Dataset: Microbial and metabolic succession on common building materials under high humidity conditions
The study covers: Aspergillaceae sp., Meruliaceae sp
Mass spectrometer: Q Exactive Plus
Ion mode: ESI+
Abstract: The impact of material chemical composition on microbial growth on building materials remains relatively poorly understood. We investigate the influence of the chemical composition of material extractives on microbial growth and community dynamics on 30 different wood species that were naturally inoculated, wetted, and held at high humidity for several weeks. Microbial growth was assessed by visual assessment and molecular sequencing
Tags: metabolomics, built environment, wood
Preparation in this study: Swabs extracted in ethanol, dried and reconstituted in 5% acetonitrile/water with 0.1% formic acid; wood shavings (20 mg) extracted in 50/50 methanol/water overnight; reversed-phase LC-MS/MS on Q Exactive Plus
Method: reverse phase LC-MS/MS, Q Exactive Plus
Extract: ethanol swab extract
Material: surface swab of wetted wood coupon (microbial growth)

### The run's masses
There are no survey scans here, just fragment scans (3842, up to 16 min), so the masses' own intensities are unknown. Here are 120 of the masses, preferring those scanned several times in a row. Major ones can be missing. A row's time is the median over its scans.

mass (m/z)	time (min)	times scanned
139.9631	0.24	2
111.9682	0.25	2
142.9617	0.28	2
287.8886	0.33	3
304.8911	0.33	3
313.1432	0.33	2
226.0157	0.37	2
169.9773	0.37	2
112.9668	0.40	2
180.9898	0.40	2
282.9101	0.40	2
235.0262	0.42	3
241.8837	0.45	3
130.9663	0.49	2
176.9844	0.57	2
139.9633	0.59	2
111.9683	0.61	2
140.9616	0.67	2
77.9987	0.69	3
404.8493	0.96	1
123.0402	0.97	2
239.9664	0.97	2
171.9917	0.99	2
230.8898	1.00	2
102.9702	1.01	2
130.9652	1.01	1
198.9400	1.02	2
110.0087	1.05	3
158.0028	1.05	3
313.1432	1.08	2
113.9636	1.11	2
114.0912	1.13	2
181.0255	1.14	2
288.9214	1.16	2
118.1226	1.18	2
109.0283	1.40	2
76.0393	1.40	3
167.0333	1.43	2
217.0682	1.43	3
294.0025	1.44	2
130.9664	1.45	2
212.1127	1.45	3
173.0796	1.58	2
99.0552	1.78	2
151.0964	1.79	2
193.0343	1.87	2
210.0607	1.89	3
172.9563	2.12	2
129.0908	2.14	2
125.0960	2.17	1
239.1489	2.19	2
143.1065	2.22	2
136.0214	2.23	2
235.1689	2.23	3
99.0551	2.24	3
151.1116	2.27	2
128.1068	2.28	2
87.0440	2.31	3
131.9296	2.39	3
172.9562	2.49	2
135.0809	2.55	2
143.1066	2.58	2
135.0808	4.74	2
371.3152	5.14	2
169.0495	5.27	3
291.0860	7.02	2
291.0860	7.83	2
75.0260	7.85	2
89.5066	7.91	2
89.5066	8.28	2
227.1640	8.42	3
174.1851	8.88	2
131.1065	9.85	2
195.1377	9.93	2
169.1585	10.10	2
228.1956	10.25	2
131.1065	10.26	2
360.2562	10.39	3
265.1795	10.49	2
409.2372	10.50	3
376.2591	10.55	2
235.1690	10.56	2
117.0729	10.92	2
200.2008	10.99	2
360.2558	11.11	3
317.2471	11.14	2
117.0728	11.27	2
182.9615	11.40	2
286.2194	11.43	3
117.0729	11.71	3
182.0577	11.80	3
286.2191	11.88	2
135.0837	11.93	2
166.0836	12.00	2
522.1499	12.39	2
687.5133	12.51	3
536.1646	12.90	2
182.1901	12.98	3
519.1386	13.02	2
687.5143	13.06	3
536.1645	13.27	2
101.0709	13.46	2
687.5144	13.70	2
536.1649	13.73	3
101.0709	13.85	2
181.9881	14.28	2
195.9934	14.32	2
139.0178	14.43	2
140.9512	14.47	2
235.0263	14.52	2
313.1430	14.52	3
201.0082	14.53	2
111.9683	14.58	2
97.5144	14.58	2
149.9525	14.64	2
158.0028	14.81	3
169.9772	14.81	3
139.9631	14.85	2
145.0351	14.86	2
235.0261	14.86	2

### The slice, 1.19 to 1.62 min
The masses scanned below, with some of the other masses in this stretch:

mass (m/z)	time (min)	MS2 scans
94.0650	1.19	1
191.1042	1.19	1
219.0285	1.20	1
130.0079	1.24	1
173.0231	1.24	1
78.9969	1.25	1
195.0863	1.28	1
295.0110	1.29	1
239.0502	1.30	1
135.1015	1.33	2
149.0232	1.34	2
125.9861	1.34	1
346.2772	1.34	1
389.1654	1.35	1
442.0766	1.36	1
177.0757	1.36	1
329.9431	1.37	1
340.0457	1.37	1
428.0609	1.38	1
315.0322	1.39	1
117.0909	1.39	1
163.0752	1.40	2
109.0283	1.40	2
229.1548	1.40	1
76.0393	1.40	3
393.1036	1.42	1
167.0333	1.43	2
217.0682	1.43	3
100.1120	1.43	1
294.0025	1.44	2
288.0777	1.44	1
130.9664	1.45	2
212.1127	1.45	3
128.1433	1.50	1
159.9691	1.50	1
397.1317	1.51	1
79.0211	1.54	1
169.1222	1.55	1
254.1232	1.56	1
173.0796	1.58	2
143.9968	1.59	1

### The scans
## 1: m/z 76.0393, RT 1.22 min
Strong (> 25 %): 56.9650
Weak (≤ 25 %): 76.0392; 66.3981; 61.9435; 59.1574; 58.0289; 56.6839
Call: The ion is C2H6NO2+. Much of the strong signal is not assigned to this ion.

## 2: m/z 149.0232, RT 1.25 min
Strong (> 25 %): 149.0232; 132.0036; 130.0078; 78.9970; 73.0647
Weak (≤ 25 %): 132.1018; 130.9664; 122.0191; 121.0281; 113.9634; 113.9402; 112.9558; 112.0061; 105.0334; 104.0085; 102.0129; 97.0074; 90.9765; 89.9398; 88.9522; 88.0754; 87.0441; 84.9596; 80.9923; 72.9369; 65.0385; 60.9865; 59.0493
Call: Ion formula probably C8H5O3+. A better scan would help confirm this. Much of the strong signal is not assigned to this ion.

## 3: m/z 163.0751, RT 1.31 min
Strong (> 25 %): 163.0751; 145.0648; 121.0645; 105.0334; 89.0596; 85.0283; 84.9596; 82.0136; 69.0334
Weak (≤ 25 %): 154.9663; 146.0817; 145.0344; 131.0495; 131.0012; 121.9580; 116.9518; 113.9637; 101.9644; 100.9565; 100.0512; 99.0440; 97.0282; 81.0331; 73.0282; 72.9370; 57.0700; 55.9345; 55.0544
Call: Ion C10H11O2+, likely [M+H]+ of C10H10O2; structure open. (p = 0.90).
Chance of each structure for C10H10O2 [M+H]+: Benzoylacetone, CC(=O)CC(=O)c1ccccc1: 47%; 1-(7-methoxycyclohepta-1,3,4,6-tetraen-1-yl)ethanone, COC1=CC=C=CC=C1C(C)=O: 10%; 4,7-bis(ethenyl)-3,8-dioxatricyclo[5.1.0.02,4]oct-5-ene, C=CC12C=CC3(C=C)OC3C1O2: 4%; something else: 39%
Assigned peaks: m/z 55.0544 C4H7+ loss of C6H4O2; m/z 69.0334 C4H5O+ loss of C6H6O; m/z 73.0282 C3H5O2+ loss of C7H6; m/z 81.0331 C5H5O+ loss of C5H6O; m/z 85.0283 C4H5O2+ loss of C6H6; m/z 97.0282 C5H5O2+ loss of C5H6; m/z 99.0440 C5H7O2+ loss of C5H4; m/z 105.0334 C7H5O+ loss of C3H6O; m/z 121.0645 C8H9O+ loss of C2H2O; m/z 131.0495 C9H7O+ loss of CH4O; m/z 145.0648 C10H9O+ loss of H2O; m/z 163.0751 precursor

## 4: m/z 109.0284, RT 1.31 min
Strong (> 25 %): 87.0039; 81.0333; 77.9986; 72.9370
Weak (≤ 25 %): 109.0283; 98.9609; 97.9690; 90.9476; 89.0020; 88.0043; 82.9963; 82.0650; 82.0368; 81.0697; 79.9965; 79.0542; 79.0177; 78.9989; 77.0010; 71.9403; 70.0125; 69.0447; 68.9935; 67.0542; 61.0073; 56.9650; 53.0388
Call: The ion is C6H5O2+. Possibly formed in the source.

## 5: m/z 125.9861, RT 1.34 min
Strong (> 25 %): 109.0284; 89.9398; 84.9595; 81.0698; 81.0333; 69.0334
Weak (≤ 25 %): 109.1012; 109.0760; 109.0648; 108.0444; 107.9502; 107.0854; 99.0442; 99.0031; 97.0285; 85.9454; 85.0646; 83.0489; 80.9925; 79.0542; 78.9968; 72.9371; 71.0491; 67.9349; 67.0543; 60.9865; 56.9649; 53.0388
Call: Likely inorganic or metal-containing ion. A better scan would help confirm this. (p = 0.74)

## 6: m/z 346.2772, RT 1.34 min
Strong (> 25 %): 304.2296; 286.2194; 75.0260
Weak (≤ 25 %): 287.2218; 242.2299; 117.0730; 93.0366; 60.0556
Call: Losses from the precursor: C3H6 to 304.2296. Candidate ion formulas, none certain: C19H40NO2S+ 0.59. Top candidate: [M+H]+ of C19H39NO2S. Under C19H40NO2S+: fragment formulas: 304.2296 C16H34NO2S+, 286.2194 C16H32NOS+, 117.0730 C6H13S+, 93.0366 C3H9OS+, 75.0260 C3H7S+.

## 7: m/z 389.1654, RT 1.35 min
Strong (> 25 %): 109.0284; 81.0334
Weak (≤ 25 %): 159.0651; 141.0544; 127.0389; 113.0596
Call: The ion is C14H29O12+. (p = 1.00). Likely class: Organooxygen compounds.
Assigned peaks: m/z 81.0334 C5H5O+; m/z 109.0284 C6H5O2+; m/z 113.0596 C6H9O2+; m/z 127.0389 C6H7O3+; m/z 141.0544 C7H9O3+; m/z 159.0651 C7H11O4+

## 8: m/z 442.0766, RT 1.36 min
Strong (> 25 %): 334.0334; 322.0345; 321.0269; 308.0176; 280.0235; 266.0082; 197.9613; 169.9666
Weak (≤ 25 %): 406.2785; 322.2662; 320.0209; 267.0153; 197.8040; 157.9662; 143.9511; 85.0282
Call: Losses from the precursor: C6H10O5 to 280.0235. Fragments with one fitting formula: 85.0282 C4H5O2+. Candidate ion formulas, none certain: C13H22N3O10P2+ 0.28.

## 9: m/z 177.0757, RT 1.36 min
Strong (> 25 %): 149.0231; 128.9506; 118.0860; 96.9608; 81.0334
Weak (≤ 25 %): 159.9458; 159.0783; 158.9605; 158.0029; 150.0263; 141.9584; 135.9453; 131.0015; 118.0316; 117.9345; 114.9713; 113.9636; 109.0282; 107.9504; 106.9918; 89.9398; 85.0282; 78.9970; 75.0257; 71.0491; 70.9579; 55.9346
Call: Ion formula probably C7H13O5+. Much of the strong signal is not assigned to this ion.

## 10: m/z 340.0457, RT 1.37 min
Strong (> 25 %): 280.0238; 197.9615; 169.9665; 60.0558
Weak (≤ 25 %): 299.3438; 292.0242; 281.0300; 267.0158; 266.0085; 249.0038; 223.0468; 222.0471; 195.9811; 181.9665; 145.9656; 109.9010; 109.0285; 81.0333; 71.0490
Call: Losses from the precursor: C2H4O2 to 280.0238. Candidate ion formulas, none certain: C9H16N3O7P2+ 0.59. Top candidate: [M+H]+ of C9H15N3O7P2. Under C9H16N3O7P2+: assigned ions: 292.0242 C8H12N3O5P2+, 280.0238 C7H12N3O5P2+, 266.0085 C6H10N3O5P2+, 249.0038 C3H11N2O7P2+, 109.0285 C6H5O2+, 81.0333 C5H5O+, 71.0490 C4H7O+.

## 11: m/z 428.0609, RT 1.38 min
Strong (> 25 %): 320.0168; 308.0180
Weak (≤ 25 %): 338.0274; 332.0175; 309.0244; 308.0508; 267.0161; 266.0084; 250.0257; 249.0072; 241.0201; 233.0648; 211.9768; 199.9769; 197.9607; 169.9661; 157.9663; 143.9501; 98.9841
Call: Losses from the precursor: C6H10O5 to 266.0084. Candidate ion formulas, none certain: C12H20N3O10P2+ 0.10.

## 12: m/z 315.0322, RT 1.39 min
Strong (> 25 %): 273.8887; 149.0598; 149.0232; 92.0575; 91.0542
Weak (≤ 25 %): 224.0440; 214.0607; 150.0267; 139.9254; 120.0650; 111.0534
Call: Fragments with one fitting formula: 91.0542 C7H7+. Possible markers: 91.0542 (benzyl or tropylium).

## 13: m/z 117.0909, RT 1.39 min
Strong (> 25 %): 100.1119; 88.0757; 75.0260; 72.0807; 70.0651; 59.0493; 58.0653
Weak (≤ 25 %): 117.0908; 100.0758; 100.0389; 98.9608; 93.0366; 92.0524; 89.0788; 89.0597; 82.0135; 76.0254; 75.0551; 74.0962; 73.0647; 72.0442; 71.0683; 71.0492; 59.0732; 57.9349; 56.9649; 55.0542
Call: Losses from the precursor: C2H4 to 89.0597. Fragments with one fitting formula: 89.0597 C4H9O2+, 88.0757 C4H10NO+, 72.0807 C4H10N+, 71.0492 C4H7O+, 70.0651 C4H8N+, 59.0493 C3H7O+, 58.0653 C3H8N+. Possible markers: 89.0597 (polyethylene glycol unit), 70.0651 (proline immonium).

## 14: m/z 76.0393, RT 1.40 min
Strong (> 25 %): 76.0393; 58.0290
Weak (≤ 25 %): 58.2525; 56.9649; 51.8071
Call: Likely Glycine, NCC(=O)O (C2H5NO2, [M+H]+). (p = 0.76). Likely class: Carboxylic acids and derivatives.
Chance of each structure for C2H5NO2 [M+H]+: Glycine, NCC(=O)O: 76%; 2-hydroxyacetamide, NC(=O)CO: 8%; Acetohydroxamic acid, CC(=O)NO: 4%; something else: 12%
Assigned peaks: m/z 58.0290 C2H4NO+ loss of H2O; m/z 76.0393 precursor

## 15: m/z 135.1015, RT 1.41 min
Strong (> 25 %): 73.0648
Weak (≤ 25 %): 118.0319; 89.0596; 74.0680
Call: Likely 2-(2-Ethoxyethoxy)ethanol, CCOCCOCCO (C6H14O3, [M+H]+). (p = 0.80). Likely class: Organooxygen compounds.
Chance of each structure for C6H14O3 [M+H]+: 2-(2-Ethoxyethoxy)ethanol, CCOCCOCCO: 80%; something else: 20%
Assigned peaks: m/z 73.0648 C4H9O+ from *CCOCC; m/z 89.0596 C4H9O2+ loss of C2H6O

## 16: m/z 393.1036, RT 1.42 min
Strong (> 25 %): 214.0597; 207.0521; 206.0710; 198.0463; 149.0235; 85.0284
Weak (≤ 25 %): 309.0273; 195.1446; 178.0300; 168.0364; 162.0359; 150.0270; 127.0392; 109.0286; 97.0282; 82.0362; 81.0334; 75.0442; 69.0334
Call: Fragments with one fitting formula: 127.0392 C6H7O3+, 109.0286 C6H5O2+, 85.0284 C4H5O2+.

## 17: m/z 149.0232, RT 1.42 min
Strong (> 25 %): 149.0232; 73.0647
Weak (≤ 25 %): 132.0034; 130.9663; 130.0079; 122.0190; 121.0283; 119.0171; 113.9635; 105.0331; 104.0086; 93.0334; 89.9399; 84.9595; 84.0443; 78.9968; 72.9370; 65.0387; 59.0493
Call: The ion is C8H5O3+. A better scan would help confirm this.

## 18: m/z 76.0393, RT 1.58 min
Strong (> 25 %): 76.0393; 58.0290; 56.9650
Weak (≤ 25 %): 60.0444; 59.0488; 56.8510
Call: Likely Glycine, NCC(=O)O (C2H5NO2, [M+H]+). (p = 0.82).
Chance of each structure for C2H5NO2 [M+H]+: Glycine, NCC(=O)O: 82%; 2-hydroxyacetamide, NC(=O)CO: 4%; something else: 14%
Assigned peaks: m/z 58.0290 C2H4NO+ loss of H2O; m/z 76.0393 precursor

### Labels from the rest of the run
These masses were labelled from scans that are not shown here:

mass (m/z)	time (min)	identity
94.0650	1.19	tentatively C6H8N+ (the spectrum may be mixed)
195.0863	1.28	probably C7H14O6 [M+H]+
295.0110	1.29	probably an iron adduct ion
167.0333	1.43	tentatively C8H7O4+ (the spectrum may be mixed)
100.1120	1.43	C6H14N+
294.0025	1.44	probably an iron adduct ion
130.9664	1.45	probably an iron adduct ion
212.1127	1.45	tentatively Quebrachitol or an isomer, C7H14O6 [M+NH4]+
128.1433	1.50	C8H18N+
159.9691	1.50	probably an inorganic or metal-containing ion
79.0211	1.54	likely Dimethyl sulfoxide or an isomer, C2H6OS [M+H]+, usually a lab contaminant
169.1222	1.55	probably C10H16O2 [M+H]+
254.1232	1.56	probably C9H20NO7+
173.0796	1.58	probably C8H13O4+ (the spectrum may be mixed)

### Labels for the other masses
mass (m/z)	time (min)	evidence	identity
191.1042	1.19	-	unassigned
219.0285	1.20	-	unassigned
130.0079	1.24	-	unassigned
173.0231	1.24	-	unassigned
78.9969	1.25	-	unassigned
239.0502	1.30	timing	probably [M+2Na-H]+ of the molecule that gives 195.0863 (C7H14O6)
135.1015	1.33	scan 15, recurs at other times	likely 2-(2-Ethoxyethoxy)ethanol, C6H14O3 [M+H]+, usually a lab contaminant (perhaps background, or a peak's tail)
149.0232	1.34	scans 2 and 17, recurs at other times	tentatively C8H5O3+ (the spectrum may be mixed) (perhaps background, or a peak's tail)
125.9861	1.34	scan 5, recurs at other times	probably an inorganic or metal-containing ion (perhaps background, or a peak's tail)
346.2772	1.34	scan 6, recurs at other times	unassigned (perhaps background, or a peak's tail)
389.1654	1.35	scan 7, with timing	probably [2M+H]+ of the molecule that gives 195.0863 (C7H14O6)
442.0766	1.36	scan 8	unassigned
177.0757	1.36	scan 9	tentatively C7H13O5+ (the spectrum may be mixed)
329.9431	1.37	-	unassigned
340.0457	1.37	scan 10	unassigned
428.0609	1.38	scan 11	unassigned
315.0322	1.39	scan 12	unassigned
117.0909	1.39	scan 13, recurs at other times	unassigned (perhaps background, or a peak's tail)
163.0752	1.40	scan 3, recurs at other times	probably C10H10O2 [M+H]+ (perhaps background, or a peak's tail)
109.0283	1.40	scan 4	probably C6H5O2+
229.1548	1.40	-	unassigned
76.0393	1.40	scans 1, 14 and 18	likely Glycine, C2H5NO2 [M+H]+
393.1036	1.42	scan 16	unassigned
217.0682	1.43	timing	probably [M+Na]+ of the molecule that gives 212.1127 (tentatively Quebrachitol or an isomer)
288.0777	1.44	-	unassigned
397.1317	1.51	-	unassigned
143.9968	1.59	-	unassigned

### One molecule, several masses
- At 1.28 min, 3 masses probably come from one molecule, C7H14O6: 195.0863 [M+H]+, 239.0502 [M+2Na-H]+ and 389.1654 [2M+H]+.
- At 1.45 min, 2 masses probably come from one molecule, tentatively Quebrachitol or an isomer (C7H14O6): 212.1127 [M+NH4]+ and 217.0682 [M+Na]+.